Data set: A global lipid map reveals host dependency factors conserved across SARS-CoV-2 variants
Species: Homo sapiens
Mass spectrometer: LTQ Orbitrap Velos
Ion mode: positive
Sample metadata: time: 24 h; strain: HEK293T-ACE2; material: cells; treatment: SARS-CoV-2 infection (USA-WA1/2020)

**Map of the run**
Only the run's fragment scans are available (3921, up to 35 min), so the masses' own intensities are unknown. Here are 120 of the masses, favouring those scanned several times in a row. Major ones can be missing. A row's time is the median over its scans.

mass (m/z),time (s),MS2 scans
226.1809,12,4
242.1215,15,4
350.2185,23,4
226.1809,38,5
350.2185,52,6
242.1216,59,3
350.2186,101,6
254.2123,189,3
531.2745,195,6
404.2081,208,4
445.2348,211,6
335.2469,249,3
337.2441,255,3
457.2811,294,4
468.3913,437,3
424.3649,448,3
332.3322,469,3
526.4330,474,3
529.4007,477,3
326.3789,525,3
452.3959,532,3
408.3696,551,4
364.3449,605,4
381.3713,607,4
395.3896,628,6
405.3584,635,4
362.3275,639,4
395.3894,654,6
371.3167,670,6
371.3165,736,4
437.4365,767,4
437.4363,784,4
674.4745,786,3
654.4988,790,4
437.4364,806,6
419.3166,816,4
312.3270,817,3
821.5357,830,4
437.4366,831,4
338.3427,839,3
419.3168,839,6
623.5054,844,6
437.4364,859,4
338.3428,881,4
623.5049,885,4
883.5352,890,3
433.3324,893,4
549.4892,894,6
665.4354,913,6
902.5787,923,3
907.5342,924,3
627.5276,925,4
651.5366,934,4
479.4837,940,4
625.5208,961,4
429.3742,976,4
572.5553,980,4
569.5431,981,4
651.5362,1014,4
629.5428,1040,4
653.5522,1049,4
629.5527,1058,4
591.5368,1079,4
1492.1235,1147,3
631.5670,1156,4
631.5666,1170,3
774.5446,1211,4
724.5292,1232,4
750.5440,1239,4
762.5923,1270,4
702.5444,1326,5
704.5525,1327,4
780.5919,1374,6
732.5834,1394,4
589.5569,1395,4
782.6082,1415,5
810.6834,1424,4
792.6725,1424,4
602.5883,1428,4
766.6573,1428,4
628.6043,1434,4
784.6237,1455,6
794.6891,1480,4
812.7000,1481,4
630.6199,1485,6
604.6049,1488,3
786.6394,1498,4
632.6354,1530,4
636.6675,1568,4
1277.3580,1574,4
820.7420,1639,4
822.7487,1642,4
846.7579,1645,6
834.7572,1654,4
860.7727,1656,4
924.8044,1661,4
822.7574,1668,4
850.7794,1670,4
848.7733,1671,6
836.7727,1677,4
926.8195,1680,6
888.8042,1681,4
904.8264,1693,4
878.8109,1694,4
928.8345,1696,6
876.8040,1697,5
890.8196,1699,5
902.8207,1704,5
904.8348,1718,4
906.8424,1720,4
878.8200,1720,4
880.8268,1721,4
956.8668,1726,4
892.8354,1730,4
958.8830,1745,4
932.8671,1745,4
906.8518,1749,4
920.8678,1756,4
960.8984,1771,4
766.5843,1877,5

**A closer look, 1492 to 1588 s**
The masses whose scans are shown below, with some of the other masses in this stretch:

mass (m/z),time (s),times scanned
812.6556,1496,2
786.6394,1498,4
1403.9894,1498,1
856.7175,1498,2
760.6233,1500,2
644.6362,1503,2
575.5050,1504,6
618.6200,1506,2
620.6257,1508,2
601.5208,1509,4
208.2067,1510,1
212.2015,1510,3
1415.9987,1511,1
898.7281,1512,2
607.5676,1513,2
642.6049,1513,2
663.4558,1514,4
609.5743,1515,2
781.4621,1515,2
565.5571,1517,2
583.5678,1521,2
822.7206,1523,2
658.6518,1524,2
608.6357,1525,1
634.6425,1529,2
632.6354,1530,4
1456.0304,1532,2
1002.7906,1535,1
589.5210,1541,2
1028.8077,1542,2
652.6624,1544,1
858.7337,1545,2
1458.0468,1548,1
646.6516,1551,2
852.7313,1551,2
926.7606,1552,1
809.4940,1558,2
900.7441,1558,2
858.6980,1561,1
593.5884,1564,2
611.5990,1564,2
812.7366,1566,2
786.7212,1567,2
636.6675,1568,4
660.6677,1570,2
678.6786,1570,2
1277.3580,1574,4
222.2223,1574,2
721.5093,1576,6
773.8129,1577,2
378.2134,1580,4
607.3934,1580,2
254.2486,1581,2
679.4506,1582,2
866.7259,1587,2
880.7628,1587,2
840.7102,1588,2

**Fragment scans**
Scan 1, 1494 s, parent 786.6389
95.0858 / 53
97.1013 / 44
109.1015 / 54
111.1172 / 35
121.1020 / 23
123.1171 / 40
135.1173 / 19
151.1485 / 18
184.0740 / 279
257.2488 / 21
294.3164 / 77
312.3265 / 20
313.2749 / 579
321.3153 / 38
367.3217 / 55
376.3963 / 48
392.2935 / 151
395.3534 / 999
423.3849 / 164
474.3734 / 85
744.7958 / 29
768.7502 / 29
Tentatively the lipid PE O-40:2 (C45H88NO7P, [M+H]+).
Peaks:
95.0858 C7H11+
97.1013 C7H13+
109.1015 C8H13+
123.1171 C9H15+
184.0740 C5H15NO4P+
294.3164 C20H40N+
313.2749 C19H37O3+
367.3217 C23H43O3+
376.3963 C26H50N+
392.2935 C20H43NO4P+
395.3534 C25H47O3+
423.3849 C27H51O3+
474.3734 C26H53NO4P+

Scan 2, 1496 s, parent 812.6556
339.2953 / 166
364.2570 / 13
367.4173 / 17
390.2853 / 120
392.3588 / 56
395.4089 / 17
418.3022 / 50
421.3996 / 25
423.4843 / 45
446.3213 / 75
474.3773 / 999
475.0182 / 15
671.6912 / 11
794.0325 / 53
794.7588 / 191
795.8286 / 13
Composition C47H91NO7P+; not identified further. A better scan would help confirm this.

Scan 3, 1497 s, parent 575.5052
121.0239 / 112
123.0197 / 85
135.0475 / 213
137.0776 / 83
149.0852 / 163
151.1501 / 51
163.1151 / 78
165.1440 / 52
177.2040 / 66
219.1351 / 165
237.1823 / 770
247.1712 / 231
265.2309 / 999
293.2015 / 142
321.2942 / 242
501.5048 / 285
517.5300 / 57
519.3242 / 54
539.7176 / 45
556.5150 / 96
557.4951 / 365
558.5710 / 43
Best ion formula, uncertain: C37H67O4+. Some main peaks are unassigned, so the spectrum may be mixed.

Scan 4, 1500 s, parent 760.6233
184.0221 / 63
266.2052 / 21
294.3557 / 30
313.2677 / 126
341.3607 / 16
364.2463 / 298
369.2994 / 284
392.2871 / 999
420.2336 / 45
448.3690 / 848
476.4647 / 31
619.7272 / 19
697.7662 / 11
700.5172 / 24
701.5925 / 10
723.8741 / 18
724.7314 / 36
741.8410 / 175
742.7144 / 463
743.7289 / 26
Best ion formula, uncertain: C43H87NO7P+.

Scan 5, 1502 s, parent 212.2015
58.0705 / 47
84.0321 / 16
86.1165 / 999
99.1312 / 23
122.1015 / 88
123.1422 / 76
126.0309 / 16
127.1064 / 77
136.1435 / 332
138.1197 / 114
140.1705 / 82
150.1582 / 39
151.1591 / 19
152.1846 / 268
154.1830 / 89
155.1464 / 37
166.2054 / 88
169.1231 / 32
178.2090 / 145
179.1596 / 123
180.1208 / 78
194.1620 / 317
Best ion formula, uncertain: C13H26NO+. Some main peaks are unassigned, so the spectrum may be mixed.

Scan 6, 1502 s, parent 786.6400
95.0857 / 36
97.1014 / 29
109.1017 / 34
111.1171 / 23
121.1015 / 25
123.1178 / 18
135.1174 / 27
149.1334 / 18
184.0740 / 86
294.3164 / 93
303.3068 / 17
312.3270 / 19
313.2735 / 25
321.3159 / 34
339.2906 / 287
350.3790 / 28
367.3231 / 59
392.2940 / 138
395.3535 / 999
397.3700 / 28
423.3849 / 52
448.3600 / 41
Tentatively the lipid PE O-40:2 (C45H88NO7P, [M+H]+).
Peaks:
184.0740 C5H15NO4P+
294.3164 C20H40N+
339.2906 C21H39O3+
367.3231 C23H43O3+
392.2940 C20H43NO4P+
395.3535 C25H47O3+
423.3849 C27H51O3+

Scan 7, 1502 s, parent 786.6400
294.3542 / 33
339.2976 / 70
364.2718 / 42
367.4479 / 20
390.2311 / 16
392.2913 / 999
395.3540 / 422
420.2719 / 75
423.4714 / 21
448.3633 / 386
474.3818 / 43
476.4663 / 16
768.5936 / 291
Composition C45H89NO7P+; not identified further.

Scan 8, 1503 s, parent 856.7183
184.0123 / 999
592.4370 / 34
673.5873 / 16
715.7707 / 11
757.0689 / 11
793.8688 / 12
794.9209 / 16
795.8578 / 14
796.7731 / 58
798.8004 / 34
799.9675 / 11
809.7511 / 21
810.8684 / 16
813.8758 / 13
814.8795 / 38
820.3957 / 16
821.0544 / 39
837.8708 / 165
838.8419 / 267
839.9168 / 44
Best ion formula, uncertain: C50H99NO7P+. A better scan would help confirm this.

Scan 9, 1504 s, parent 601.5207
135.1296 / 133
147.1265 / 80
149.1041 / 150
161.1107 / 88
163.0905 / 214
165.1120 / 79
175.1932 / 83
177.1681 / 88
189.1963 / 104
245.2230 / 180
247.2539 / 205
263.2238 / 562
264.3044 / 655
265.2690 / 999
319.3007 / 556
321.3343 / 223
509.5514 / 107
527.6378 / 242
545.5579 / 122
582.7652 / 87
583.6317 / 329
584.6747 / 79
Best ion formula, uncertain: C39H69O4+. Some main peaks are unassigned, so the spectrum may be mixed.

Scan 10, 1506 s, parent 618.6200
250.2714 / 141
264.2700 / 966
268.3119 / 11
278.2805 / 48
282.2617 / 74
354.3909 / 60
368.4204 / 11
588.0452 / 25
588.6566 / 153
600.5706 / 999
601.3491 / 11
Fragments are those of a ceramide. Mass fits Cer 18:1;O2/23:0, C41H81NO3, as [M+H-H2O]+.
Peaks:
264.2700 C18H34N+

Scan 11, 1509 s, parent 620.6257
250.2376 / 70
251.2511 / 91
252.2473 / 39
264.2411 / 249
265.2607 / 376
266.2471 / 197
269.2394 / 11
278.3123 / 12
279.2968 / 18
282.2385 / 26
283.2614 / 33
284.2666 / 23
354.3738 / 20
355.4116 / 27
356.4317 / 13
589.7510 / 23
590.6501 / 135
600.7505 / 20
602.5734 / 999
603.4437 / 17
Best ion formula, uncertain: C41H80NO2+. What was isolated is the M+2 isotope of that ion.

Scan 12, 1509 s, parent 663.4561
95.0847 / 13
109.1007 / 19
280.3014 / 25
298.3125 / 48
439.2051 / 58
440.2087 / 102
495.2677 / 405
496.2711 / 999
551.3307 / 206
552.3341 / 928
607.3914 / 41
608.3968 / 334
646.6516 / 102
Likely Tris(2,4-di-tert-butylphenyl)phosphate, CC(C)(C)c1ccc(OP(=O)(Oc2ccc(C(C)(C)C)cc2C(C)(C)C)Oc2ccc(C(C)(C)C)cc2C(C)(C)C)c(C(C)(C)C)c1 (C42H63O4P, [M+H]+).

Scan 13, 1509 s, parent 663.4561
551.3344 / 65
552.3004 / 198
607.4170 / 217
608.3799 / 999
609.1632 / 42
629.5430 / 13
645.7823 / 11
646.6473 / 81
Composition C42H64O4P+; not identified further. A better scan would help confirm this. Some main peaks are unassigned, so the spectrum may be mixed.

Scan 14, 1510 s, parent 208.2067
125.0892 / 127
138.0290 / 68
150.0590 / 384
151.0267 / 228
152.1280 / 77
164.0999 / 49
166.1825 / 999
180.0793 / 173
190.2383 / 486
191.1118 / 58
Best ion formula, uncertain: C14H26N+. Some main peaks are unassigned, so the spectrum may be mixed.

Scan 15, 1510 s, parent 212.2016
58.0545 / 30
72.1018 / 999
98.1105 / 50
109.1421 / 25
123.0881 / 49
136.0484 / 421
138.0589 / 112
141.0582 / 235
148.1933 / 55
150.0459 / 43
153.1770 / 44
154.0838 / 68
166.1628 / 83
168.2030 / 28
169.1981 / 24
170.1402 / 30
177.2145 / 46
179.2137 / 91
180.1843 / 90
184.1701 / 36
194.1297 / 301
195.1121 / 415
Best ion formula, uncertain: C13H26NO+. A better scan would help confirm this. Some main peaks are unassigned, so the spectrum may be mixed.

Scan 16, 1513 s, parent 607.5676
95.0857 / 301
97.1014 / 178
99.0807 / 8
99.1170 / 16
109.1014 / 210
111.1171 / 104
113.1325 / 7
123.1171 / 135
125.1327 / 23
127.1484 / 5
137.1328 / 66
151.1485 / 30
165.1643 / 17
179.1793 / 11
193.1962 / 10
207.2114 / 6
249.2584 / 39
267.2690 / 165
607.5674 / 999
Composition C39H75O4+; not identified further.
Peaks:
95.0857 C7H11+
97.1014 C7H13+
99.1170 C7H15+
109.1014 C8H13+
111.1171 C8H15+
123.1171 C9H15+
125.1327 C9H17+
137.1328 C10H17+
151.1485 C11H19+
165.1643 C12H21+
249.2584 C18H33+
267.2690 C18H35O+
607.5674 C39H75O4+ (precursor)

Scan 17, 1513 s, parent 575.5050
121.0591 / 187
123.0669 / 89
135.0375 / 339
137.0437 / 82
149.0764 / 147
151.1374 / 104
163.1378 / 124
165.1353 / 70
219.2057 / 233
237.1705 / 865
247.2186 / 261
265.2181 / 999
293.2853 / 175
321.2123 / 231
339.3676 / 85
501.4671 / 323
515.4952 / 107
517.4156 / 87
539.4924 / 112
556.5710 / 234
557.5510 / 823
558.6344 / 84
Best ion formula, uncertain: C37H67O4+. Some main peaks are unassigned, so the spectrum may be mixed.

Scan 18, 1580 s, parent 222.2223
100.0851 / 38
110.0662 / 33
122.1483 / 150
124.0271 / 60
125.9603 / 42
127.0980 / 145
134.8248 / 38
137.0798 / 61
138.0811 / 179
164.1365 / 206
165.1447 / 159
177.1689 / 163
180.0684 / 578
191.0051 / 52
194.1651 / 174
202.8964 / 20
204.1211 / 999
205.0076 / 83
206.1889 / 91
Best ion formula, uncertain: C15H28N+. This ion alone may not settle the call. Some main peaks are unassigned, so the spectrum may be mixed.

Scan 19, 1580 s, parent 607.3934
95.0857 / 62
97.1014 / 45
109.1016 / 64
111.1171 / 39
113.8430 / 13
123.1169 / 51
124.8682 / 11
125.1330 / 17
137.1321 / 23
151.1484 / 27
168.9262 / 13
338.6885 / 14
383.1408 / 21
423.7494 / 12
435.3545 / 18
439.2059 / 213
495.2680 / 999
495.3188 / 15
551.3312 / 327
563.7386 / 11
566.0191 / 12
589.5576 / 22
Ion C38H56O4P+, likely [M+H]+ of C38H55O4P; structure open.
Peaks:
95.0857 C7H11+
97.1014 C7H13+
109.1016 C8H13+
123.1169 C9H15+
439.2059 C26H32O4P+ (loss of C12H24)
495.2680 C30H40O4P+ (loss of C8H16)
551.3312 C34H48O4P+ (loss of C4H8)
Structure candidates for C38H55O4P [M+H]+, most likely first:
CC(C)(C)c1ccc(OP(=O)(Oc2ccc(C(C)(C)C)cc2C(C)(C)C)Oc2ccc(C(C)(C)C)cc2C(C)(C)C)cc1 (in silico) 15%
(2-tert-butylphenyl) bis(2,4-ditert-butylphenyl) phosphate, CC(C)(C)c1ccc(OP(=O)(Oc2ccccc2C(C)(C)C)Oc2ccc(C(C)(C)C)cc2C(C)(C)C)c(C(C)(C)C)c1 6%
not listed 79%

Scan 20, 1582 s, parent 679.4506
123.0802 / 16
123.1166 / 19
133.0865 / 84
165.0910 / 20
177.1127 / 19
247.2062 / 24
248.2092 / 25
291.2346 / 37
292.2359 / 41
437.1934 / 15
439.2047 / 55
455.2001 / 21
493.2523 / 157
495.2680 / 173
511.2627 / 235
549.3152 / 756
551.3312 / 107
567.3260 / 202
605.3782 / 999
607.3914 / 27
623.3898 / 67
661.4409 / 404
Tentative formulas, best first: C32H63N4O11+ 0.25. Precursor loses H2O to 661.4409. Low-mass fragments fit 133.0865 C6H13O3+.

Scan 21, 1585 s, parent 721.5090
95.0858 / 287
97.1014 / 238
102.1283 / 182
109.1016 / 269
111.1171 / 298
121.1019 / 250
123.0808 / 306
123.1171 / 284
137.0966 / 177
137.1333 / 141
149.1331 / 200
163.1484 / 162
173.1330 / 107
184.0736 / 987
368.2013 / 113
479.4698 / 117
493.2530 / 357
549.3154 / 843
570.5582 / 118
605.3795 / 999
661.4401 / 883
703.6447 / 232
Low-mass fragments fit 173.1330 C13H17+, 163.1484 C12H19+, 149.1331 C11H17+, 137.1333 C10H17+, 137.0966 C9H13O+, 123.1171 C9H15+, 123.0808 C8H11O+, 121.1019 C9H13+, 111.1171 C8H15+, 109.1016 C8H13+, 102.1283 C6H16N+, 97.1014 C7H13+, 95.0858 C7H11+.

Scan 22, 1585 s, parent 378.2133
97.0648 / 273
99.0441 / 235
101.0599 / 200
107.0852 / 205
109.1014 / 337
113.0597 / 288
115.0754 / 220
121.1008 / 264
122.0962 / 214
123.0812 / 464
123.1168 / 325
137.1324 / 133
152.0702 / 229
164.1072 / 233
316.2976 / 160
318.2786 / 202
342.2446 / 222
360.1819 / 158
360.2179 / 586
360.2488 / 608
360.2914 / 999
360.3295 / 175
Best ion formula, uncertain: C17H32NO8+. The call may need more than this one scan.

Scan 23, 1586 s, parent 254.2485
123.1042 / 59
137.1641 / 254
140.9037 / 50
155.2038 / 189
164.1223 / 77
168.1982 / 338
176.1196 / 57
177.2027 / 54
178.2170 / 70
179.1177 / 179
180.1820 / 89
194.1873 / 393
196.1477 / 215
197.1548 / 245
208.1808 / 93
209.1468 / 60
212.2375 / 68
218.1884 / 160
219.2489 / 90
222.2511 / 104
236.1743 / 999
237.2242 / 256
Best ion formula, uncertain: C16H32NO+. Some main peaks are unassigned, so the spectrum may be mixed.

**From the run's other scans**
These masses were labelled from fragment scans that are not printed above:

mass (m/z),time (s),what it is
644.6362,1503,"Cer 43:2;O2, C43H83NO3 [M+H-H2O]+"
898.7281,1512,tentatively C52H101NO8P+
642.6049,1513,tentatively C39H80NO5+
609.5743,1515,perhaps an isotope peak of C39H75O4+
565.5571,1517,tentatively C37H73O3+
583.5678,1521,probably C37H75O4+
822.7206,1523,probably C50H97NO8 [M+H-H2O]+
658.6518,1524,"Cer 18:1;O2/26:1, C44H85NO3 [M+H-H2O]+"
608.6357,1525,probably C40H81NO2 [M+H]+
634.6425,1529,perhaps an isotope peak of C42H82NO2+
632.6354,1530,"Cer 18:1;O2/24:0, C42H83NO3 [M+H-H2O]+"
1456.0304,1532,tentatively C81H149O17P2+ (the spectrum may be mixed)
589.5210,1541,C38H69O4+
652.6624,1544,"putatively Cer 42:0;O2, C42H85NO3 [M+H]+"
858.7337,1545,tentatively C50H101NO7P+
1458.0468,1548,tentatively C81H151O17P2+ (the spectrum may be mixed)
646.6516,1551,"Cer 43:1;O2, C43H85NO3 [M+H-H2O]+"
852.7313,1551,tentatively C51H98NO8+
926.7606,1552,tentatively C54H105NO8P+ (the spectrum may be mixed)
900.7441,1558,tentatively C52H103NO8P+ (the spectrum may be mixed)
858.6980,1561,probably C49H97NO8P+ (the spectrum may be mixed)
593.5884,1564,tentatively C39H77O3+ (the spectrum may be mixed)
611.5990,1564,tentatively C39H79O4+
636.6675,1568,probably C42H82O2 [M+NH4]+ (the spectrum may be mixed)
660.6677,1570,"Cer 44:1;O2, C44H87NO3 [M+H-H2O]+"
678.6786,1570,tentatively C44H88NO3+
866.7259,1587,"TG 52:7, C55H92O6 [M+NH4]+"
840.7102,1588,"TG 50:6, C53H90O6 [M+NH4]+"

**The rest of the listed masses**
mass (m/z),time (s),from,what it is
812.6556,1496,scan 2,probably C47H91NO7P+
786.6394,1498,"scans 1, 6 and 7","tentatively PE O-40:2, C45H88NO7P [M+H]+"
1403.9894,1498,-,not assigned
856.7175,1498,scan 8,tentatively C50H99NO7P+
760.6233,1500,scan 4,tentatively C43H87NO7P+
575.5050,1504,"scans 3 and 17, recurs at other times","tentatively C37H67O4+ (the spectrum may be mixed) (perhaps background, or a peak's tail)"
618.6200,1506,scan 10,"Cer 18:1;O2/23:0, C41H81NO3 [M+H-H2O]+"
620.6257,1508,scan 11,perhaps an isotope peak of C41H80NO2+
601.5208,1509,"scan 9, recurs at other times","tentatively C39H69O4+ (the spectrum may be mixed) (perhaps background, or a peak's tail)"
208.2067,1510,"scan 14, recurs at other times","tentatively C14H26N+ (the spectrum may be mixed) (perhaps background, or a peak's tail)"
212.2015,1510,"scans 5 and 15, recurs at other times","tentatively C13H26NO+ (the spectrum may be mixed) (perhaps background, or a peak's tail)"
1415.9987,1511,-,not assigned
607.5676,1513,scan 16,C39H75O4+
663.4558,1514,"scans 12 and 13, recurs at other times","likely Tris(2,4-di-tert-butylphenyl)phosphate, C42H63O4P [M+H]+, usually a lab contaminant (perhaps background, or a peak's tail)"
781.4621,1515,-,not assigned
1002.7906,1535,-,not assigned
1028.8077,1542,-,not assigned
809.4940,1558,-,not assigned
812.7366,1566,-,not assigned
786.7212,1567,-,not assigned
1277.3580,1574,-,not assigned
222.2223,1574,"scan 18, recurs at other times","tentatively C15H28N+ (the spectrum may be mixed) (perhaps background, or a peak's tail)"
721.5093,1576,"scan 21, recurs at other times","not assigned (perhaps background, or a peak's tail)"
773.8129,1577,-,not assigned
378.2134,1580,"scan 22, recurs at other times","tentatively C17H32NO8+ (perhaps background, or a peak's tail)"
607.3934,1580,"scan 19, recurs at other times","probably C38H55O4P [M+H]+ (perhaps background, or a peak's tail)"
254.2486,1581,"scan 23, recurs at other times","tentatively C16H32NO+ (the spectrum may be mixed) (perhaps background, or a peak's tail)"
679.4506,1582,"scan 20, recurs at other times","not assigned (perhaps background, or a peak's tail)"
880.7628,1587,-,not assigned